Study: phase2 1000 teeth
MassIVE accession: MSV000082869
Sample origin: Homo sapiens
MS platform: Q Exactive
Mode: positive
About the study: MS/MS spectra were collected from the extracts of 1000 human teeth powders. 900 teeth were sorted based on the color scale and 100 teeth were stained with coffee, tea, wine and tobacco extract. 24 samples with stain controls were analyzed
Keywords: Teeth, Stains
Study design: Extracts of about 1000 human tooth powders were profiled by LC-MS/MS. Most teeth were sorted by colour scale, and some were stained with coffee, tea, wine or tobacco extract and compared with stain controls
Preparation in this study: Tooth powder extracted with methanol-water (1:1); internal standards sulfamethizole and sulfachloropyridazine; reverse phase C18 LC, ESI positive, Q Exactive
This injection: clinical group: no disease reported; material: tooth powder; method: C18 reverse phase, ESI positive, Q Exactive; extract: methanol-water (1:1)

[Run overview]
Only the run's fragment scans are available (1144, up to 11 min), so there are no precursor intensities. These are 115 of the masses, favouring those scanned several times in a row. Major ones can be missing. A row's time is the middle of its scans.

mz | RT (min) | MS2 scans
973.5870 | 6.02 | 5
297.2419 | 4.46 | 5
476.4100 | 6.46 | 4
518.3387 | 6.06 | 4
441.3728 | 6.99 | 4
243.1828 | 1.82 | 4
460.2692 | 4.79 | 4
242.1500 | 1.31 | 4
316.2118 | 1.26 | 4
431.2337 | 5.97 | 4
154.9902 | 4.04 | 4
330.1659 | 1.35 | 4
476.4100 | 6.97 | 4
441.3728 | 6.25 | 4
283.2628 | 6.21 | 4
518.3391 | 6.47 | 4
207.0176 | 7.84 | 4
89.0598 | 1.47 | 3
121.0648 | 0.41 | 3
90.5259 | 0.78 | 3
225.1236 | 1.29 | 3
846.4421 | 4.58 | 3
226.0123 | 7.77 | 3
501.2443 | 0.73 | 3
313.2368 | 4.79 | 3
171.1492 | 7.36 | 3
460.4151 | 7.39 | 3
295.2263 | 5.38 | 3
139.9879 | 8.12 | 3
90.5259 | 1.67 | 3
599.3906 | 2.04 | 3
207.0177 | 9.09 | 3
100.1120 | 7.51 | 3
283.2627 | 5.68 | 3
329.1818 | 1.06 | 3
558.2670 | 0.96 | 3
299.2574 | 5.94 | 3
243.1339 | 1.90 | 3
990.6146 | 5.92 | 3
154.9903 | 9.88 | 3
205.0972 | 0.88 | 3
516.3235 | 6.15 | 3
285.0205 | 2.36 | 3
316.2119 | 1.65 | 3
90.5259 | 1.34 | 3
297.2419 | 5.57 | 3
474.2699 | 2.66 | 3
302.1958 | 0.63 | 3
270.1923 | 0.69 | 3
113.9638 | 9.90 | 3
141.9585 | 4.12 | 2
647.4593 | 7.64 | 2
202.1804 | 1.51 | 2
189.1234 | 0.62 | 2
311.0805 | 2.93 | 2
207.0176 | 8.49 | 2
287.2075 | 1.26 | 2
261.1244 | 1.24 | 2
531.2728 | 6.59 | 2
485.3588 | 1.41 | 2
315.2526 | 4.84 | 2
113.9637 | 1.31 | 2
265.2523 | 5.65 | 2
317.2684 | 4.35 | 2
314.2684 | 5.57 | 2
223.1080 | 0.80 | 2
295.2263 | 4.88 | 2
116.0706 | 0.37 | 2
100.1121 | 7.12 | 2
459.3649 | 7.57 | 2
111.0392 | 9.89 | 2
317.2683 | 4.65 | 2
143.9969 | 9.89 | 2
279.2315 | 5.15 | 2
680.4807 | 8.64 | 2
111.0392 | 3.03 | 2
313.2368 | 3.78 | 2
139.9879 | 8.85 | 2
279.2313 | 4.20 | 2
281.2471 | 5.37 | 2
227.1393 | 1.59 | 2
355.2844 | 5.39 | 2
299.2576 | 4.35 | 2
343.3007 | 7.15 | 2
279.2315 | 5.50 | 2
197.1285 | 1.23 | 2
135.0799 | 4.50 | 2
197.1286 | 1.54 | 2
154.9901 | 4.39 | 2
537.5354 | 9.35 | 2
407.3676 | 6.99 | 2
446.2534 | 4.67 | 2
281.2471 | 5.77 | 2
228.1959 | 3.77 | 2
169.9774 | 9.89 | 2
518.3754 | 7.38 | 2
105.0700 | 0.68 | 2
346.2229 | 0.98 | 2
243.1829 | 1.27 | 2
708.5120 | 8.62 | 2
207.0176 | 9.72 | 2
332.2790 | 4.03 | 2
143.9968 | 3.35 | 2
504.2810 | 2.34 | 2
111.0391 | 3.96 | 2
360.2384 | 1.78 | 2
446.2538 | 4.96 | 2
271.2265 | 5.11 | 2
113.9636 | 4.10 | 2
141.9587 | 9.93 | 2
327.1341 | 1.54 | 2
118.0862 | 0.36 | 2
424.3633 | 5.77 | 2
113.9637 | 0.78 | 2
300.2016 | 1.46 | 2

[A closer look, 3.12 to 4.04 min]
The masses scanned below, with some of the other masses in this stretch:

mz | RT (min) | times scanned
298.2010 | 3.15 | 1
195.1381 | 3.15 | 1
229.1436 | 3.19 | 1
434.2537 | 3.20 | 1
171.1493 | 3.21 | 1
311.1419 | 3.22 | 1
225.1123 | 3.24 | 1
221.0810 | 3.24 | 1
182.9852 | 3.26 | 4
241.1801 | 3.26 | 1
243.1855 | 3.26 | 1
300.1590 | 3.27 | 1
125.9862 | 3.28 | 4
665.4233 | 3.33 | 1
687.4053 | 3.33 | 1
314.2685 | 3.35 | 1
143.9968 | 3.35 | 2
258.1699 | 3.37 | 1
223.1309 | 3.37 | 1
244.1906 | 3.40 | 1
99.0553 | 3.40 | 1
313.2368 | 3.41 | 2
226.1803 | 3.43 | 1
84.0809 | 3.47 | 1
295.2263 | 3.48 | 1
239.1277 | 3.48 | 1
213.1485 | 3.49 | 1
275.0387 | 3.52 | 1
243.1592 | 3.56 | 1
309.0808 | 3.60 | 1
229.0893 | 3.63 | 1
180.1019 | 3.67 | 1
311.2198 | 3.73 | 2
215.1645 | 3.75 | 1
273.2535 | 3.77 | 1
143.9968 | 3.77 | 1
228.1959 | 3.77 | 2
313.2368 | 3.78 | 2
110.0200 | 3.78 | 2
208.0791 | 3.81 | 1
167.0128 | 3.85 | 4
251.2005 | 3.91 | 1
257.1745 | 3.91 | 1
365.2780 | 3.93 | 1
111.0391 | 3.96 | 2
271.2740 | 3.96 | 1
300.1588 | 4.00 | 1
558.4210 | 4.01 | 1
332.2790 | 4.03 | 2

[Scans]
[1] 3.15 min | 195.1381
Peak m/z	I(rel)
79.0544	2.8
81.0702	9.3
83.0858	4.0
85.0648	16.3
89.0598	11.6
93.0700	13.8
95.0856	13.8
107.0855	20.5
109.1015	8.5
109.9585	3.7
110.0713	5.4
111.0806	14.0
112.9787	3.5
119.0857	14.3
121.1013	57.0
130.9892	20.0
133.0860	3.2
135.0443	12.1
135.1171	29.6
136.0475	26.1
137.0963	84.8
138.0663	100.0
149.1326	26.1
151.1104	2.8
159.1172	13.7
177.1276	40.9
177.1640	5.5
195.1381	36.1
The ion is C12H19O2+. This scan alone may not settle the call. Estimated probability 0.97.
Peaks:
  81.0702 = C6H9+
  85.0648 = C5H9O+
  93.0700 = C7H9+
  95.0856 = C7H11+
  107.0855 = C8H11+ (C4H8O2 lost)
  109.1015 = C8H13+ (C4H6O2 lost)
  111.0806 = C7H11O+ (C5H8O lost)
  119.0857 = C9H11+ (C3H8O2 lost)
  121.1013 = C9H13+ (C3H6O2 lost)
  135.1171 = C10H15+ (C2H4O2 lost)
  137.0963 = C9H13O+ (C3H6O lost)
  149.1326 = C11H17+ (CH2O2 lost)
  159.1172 = C12H15+ (2 H2O lost)
  177.1276 = C12H17O+ (H2O lost)
  195.1381 = precursor

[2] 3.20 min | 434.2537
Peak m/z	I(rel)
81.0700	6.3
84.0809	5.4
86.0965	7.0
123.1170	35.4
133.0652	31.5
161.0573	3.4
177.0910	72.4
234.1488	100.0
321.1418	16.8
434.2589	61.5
Candidate ion formulas, none certain: C24H36NO6+, score 0.84. Assuming C24H36NO6+: fragments: 234.1488 C14H20NO2+, 177.0910 C11H13O2+, 133.0652 C9H9O+, 123.1170 C9H15+, 81.0700 C6H9+.

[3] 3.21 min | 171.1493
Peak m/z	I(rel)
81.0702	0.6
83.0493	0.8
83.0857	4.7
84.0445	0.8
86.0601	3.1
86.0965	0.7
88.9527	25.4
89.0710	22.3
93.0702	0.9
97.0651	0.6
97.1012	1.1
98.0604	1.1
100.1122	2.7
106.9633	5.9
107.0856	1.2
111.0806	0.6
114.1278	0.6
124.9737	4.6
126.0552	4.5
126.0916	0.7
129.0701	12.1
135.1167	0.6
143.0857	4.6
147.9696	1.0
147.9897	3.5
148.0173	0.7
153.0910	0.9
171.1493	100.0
C9H19N2O+; most likely C9H18N2O as [M+H]+. No structure assigned.

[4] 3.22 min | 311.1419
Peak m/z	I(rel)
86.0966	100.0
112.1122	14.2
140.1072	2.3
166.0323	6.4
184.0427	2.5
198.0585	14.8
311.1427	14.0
Candidate ion formulas, none certain: C15H23N2O3S+, score 0.88. If right, neutral C15H22N2O3S, [M+H]+. Assuming C15H23N2O3S+: peaks explained: 198.0585 C9H12NO2S+, 166.0323 C8H8NOS+, 112.1122 C7H14N+, 86.0966 C5H12N+.

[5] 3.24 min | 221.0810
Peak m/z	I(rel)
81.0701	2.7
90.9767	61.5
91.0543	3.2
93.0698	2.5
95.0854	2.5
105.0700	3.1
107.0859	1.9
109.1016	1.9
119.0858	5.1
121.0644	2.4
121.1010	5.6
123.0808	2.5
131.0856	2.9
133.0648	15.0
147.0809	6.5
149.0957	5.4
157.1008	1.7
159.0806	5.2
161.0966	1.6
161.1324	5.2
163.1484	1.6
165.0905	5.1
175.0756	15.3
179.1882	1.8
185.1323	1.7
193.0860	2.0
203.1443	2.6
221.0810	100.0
C12H13O4+; most likely C12H12O4 as [M+H]+. No structure assigned.

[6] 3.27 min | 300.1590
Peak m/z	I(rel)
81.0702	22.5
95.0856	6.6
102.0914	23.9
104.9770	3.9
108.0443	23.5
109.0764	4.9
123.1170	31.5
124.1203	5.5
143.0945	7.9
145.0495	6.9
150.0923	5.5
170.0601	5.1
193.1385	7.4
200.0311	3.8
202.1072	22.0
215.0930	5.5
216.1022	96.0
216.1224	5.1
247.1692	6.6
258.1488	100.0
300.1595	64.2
Best ion formula, uncertain: C18H22NO3+. Estimated probability 0.85.
Peaks:
  81.0702 = C6H9+
  95.0856 = C7H11+
  102.0914 = C5H12NO+
  108.0443 = C6H6NO+
  123.1170 = C9H15+
  150.0923 = C9H12NO+
  170.0601 = C11H8NO+
  216.1022 = C13H14NO2+ (C5H8O lost)
  258.1488 = C16H20NO2+ (C2H2O lost)
  300.1595 = precursor

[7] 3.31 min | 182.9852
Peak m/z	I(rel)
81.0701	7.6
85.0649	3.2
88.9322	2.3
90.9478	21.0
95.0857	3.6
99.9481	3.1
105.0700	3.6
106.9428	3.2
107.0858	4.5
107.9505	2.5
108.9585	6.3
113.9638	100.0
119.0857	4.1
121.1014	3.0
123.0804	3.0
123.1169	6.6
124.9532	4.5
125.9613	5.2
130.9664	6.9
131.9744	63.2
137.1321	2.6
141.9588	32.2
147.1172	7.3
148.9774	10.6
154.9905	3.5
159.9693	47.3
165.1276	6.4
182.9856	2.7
Likely inorganic or metal-containing ion. Estimated probability 0.80.

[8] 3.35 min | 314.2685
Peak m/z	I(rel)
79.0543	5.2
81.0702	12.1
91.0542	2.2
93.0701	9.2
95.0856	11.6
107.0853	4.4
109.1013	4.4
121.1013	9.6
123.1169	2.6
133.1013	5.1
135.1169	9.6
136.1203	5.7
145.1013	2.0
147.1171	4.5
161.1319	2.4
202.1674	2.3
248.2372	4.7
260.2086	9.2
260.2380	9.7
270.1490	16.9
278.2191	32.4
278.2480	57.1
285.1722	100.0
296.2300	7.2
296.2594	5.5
C18H36NO3+; most likely C18H35NO3 as [M+H]+. No structure assigned.

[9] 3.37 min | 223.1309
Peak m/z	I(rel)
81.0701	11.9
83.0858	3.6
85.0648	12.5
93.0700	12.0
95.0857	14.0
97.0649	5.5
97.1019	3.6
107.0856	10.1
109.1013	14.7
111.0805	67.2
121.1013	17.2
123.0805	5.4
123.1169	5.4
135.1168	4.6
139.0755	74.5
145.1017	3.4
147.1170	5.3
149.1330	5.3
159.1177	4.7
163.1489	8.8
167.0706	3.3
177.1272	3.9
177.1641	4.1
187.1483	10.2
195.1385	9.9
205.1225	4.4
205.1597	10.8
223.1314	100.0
Fragments with one fitting formula: 135.1168 C10H15+, 123.1169 C9H15+, 123.0805 C8H11O+, 111.0805 C7H11O+, 109.1013 C8H13+, 97.0649 C6H9O+, 95.0857 C7H11+, 85.0648 C5H9O+, 81.0701 C6H9+.

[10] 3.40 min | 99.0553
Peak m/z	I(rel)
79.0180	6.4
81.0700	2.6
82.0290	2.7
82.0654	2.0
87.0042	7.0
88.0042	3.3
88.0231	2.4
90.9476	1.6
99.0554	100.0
The ion is C4H7N2O+. This scan alone may not settle the call.

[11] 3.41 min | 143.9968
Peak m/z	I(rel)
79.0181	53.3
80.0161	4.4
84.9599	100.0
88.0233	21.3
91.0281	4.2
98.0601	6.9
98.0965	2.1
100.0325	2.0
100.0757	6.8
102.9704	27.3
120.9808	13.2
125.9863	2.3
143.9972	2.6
Likely calcium adduct ion: CaC3H6NO3+. Estimated probability 0.58.

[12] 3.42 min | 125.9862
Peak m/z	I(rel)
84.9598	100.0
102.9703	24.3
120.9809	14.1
Likely calcium adduct ion: CaC3H4NO2+. Estimated probability 0.65.

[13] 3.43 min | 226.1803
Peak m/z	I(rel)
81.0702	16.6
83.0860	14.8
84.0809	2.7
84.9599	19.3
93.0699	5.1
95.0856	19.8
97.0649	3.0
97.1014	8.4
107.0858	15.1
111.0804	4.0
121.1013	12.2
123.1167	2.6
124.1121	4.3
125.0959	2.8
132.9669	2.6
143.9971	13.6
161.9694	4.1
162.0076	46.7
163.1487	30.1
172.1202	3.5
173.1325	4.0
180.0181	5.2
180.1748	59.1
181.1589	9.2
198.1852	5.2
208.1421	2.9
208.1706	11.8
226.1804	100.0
Best ion formula, uncertain: C13H24NO2+. Estimated probability 0.80.
Peaks:
  81.0702 = C6H9+
  83.0860 = C6H11+
  84.0809 = C5H10N+
  93.0699 = C7H9+
  95.0856 = C7H11+
  97.0649 = C6H9O+
  97.1014 = C7H13+
  107.0858 = C8H11+
  111.0804 = C7H11O+
  121.1013 = C9H13+
  123.1167 = C9H15+
  124.1121 = C8H14N+
  125.0959 = C8H13O+
  163.1487 = C12H19+ (CH5NO2 lost)
  173.1325 = C13H17+ (2 H2O + NH3 lost)
  180.1748 = C12H22N+ (CH2O2 lost)
  181.1589 = C12H21O+ (CH3NO lost)
  198.1852 = C12H24NO+ (CO lost)
  208.1706 = C13H22NO+ (H2O lost)
  226.1804 = precursor

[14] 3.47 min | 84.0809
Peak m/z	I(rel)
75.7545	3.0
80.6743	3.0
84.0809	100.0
The ion is C5H10N+. This scan alone may not settle the call.

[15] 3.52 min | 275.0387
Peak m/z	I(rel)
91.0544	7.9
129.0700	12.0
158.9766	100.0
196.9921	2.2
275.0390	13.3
The ion is C16H13Cl2+. Estimated probability 0.99.
Chance of each structure for C16H14Cl2O [M+H-H2O]+:
  4-(3,4-dichlorophenyl)-1,2,3,4-tetrahydronaphthalen-1-ol, OC1CCC(c2ccc(Cl)c(Cl)c2)c2ccccc21: 0.16
  none of these: 0.84
Peaks:
  91.0544 = C7H7+
  129.0700 = C10H9+
  158.9766 = C7H5Cl2+
  275.0390 = precursor

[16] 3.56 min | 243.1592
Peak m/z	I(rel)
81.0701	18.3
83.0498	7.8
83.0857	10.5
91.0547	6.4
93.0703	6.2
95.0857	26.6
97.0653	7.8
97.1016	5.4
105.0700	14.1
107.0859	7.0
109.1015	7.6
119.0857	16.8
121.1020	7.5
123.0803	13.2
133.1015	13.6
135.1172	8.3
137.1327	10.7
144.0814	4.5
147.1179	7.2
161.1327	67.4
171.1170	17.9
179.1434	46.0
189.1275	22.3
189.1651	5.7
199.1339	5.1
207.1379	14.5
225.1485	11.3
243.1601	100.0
Tentatively the lipid FA 13:2;O2 (C13H22O4, [M+H]+). Estimated probability 0.51.
Peaks:
  81.0701 = C6H9+
  83.0498 = C5H7O+
  83.0857 = C6H11+
  91.0547 = C7H7+
  93.0703 = C7H9+
  95.0857 = C7H11+
  97.0653 = C6H9O+
  97.1016 = C7H13+
  105.0700 = C8H9+
  107.0859 = C8H11+
  109.1015 = C8H13+
  119.0857 = C9H11+
  121.1020 = C9H13+
  123.0803 = C8H11O+
  133.1015 = C10H13+
  135.1172 = C10H15+
  137.1327 = C10H17+
  147.1179 = C11H15+
  161.1327 = C12H17+
  171.1170 = C13H15+
  179.1434 = C12H19O+ (CH2O2 + H2O lost)
  189.1275 = C13H17O+ (3 H2O lost)
  199.1339 = C11H19O3+ (C2H4O lost)
  207.1379 = C13H19O2+ (2 H2O lost)
  225.1485 = C13H21O3+ (H2O lost)
  243.1601 = precursor

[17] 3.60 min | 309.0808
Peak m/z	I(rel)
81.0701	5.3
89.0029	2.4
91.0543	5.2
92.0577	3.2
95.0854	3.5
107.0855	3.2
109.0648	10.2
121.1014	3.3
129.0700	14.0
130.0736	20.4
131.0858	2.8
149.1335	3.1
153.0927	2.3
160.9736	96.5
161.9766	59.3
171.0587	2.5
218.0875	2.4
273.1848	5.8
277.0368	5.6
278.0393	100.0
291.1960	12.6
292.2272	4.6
Losses from the precursor: CH5N to 278.0393. Fragments with one fitting formula: 129.0700 C10H9+, 109.0648 C7H9O+, 91.0543 C7H7+, 81.0701 C6H9+.

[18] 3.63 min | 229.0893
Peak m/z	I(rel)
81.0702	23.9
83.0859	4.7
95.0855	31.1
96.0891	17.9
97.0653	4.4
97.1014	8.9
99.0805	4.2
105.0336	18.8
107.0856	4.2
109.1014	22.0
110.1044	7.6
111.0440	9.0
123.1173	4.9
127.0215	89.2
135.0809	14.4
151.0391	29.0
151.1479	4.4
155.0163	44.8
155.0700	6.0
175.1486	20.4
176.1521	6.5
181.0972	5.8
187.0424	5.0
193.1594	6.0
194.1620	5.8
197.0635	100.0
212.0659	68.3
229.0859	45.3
C11H17O3S+; most likely C11H16O3S as [M+H]+. No structure assigned. Estimated probability 0.89.
Peaks:
  81.0702 = C6H9+
  83.0859 = C6H11+
  95.0855 = C7H11+
  97.0653 = C6H9O+
  97.1014 = C7H13+
  99.0805 = C6H11O+
  105.0336 = C7H5O+
  107.0856 = C8H11+
  109.1014 = C8H13+
  111.0440 = C6H7O2+
  123.1173 = C9H15+
  127.0215 = C6H7OS+
  135.0809 = C9H11O+ (C2H6O2S lost)
  151.0391 = C8H7O3+
  155.0163 = C7H7O2S+ (C4H10O lost)
  155.0700 = C8H11O3+ (C3H6S lost)
  187.0424 = C8H11O3S+ (C3H6 lost)
  197.0635 = C10H13O2S+ (CH4O lost)

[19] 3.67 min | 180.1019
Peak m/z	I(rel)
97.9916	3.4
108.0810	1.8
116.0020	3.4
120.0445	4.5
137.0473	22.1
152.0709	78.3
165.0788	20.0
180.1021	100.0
[M+H]+ of C10H13NO2; best candidate, uncertain: ethyl 4-(methylamino)benzoate, CCOC(=O)c1ccc(NC)cc1. Estimated probability 0.54. Likely class: Benzene and substituted derivatives.
Chance of each structure for C10H13NO2 [M+H]+:
  ethyl 4-(methylamino)benzoate, CCOC(=O)c1ccc(NC)cc1: 0.54
  none of these: 0.46
Peaks:
  120.0445 = C7H6NO+ (C3H8O lost)
  137.0473 = C7H7NO2+•
  152.0709 = C8H10NO2+ (C2H4 lost)
  165.0788 = C9H11NO2+•
  180.1021 = precursor

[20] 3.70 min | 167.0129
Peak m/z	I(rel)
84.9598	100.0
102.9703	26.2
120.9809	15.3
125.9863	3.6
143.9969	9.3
Likely inorganic or metal-containing ion. Estimated probability 0.80.

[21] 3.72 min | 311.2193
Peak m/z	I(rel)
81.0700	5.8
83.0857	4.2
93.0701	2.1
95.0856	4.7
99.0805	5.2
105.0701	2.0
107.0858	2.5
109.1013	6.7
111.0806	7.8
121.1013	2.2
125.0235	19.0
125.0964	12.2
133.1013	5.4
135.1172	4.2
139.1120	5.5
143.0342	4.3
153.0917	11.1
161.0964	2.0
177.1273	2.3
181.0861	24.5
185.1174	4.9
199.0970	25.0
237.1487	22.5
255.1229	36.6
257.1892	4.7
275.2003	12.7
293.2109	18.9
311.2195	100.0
Fragments with one fitting formula: 111.0806 C7H11O+, 109.1013 C8H13+, 107.0858 C8H11+, 105.0701 C8H9+, 99.0805 C6H11O+, 95.0856 C7H11+, 93.0701 C7H9+, 83.0857 C6H11+, 81.0700 C6H9+.

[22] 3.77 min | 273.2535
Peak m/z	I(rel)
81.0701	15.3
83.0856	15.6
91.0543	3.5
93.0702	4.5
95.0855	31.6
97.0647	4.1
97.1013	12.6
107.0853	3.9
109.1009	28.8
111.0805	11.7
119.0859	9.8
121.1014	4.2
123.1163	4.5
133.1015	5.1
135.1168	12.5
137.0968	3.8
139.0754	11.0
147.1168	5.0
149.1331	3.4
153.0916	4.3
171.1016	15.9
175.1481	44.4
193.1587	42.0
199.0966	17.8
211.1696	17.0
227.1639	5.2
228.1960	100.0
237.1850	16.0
Losses from the precursor: C2H7N to 228.1960. Fragments with one fitting formula: 109.1009 C8H13+, 97.1013 C7H13+, 95.0855 C7H11+, 83.0856 C6H11+, 81.0701 C6H9+. Candidate ion formulas, none certain: C15H33N2O2+, score 0.08.

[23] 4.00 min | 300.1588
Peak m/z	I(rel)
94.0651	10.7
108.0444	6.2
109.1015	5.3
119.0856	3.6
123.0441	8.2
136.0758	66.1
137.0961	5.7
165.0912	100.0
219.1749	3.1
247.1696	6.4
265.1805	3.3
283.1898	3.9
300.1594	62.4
C18H22NO3+; most likely C18H21NO3 as [M+H]+. No structure assigned. Estimated probability 0.91.
Chance of each structure for C18H21NO3 [M+H]+:
  CC(=O)c1ccc(NC(=O)C23CCC(CC2=O)C3(C)C)cc1: 0.07
  CC(=O)c1ccc(NC(=O)C23CCC(C2)C(C)(C)C3=O)cc1: 0.04
  none of these: 0.89
Peaks:
  94.0651 = C6H8N+
  108.0444 = C6H6NO+
  109.1015 = C8H13+
  123.0441 = C7H7O2+
  136.0758 = C8H10NO+
  137.0961 = C9H13O+
  165.0912 = C10H13O2+
  300.1594 = precursor

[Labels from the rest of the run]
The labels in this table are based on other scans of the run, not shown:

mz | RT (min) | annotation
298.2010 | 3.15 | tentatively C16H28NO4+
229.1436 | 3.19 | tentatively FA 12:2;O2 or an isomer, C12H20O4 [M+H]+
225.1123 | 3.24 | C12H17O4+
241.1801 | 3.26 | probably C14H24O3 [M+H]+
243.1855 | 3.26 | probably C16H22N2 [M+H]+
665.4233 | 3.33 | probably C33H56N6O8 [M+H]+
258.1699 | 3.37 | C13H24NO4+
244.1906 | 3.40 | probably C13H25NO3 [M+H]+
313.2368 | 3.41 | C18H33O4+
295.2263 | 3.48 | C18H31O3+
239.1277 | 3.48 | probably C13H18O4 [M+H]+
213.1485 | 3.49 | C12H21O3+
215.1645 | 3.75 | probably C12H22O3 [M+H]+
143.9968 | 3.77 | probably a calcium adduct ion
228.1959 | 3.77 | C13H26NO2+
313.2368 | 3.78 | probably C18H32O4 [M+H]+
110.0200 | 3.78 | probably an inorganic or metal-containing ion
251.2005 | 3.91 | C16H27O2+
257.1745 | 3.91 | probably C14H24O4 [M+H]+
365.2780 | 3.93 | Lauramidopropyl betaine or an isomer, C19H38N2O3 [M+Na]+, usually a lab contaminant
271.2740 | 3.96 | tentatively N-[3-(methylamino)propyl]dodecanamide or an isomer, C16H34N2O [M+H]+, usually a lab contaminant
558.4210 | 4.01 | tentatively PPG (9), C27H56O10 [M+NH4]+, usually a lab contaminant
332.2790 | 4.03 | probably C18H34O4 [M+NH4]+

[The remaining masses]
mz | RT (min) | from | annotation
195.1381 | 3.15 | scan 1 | probably C12H19O2+
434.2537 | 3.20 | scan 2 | not assigned
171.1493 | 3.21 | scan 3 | probably C9H18N2O [M+H]+
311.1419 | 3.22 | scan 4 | not assigned
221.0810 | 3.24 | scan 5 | probably C12H12O4 [M+H]+
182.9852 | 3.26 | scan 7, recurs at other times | probably an inorganic or metal-containing ion (perhaps background, or a peak's tail)
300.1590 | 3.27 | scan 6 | tentatively C18H22NO3+
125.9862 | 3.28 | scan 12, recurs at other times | probably a calcium adduct ion (perhaps background, or a peak's tail)
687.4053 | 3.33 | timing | probably [M+Na]+ of the molecule that gives 665.4233 (C33H56N6O8)
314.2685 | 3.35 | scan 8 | probably C18H35NO3 [M+H]+
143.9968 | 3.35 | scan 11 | probably a calcium adduct ion
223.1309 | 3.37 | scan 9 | not assigned
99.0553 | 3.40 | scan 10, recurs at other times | probably C4H7N2O+ (perhaps background, or a peak's tail)
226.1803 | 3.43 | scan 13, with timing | probably [M+H-H2O]+ of the molecule that gives 244.1906 (C13H25NO3)
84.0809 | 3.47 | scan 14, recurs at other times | probably C5H10N+ (perhaps background, or a peak's tail)
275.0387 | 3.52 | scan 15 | C16H13Cl2+
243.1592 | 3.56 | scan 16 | tentatively FA 13:2;O2, C13H22O4 [M+H]+
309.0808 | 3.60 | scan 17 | not assigned
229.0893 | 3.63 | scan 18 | probably C11H16O3S [M+H]+
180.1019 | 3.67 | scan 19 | tentatively ethyl 4-(methylamino)benzoate, C10H13NO2 [M+H]+
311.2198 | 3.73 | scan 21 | not assigned
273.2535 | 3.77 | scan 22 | not assigned
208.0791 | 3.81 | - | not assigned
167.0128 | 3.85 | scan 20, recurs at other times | probably an inorganic or metal-containing ion (perhaps background, or a peak's tail)
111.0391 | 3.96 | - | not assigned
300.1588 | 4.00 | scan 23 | probably C18H21NO3 [M+H]+

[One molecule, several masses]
- At 3.33 min, 2 masses probably come from one molecule, C33H56N6O8: 665.4233 [M+H]+ and 687.4053 [M+Na]+.
- At 3.40 min, 2 masses probably come from one molecule, C13H25NO3: 244.1906 [M+H]+ and 226.1803 [M+H-H2O]+.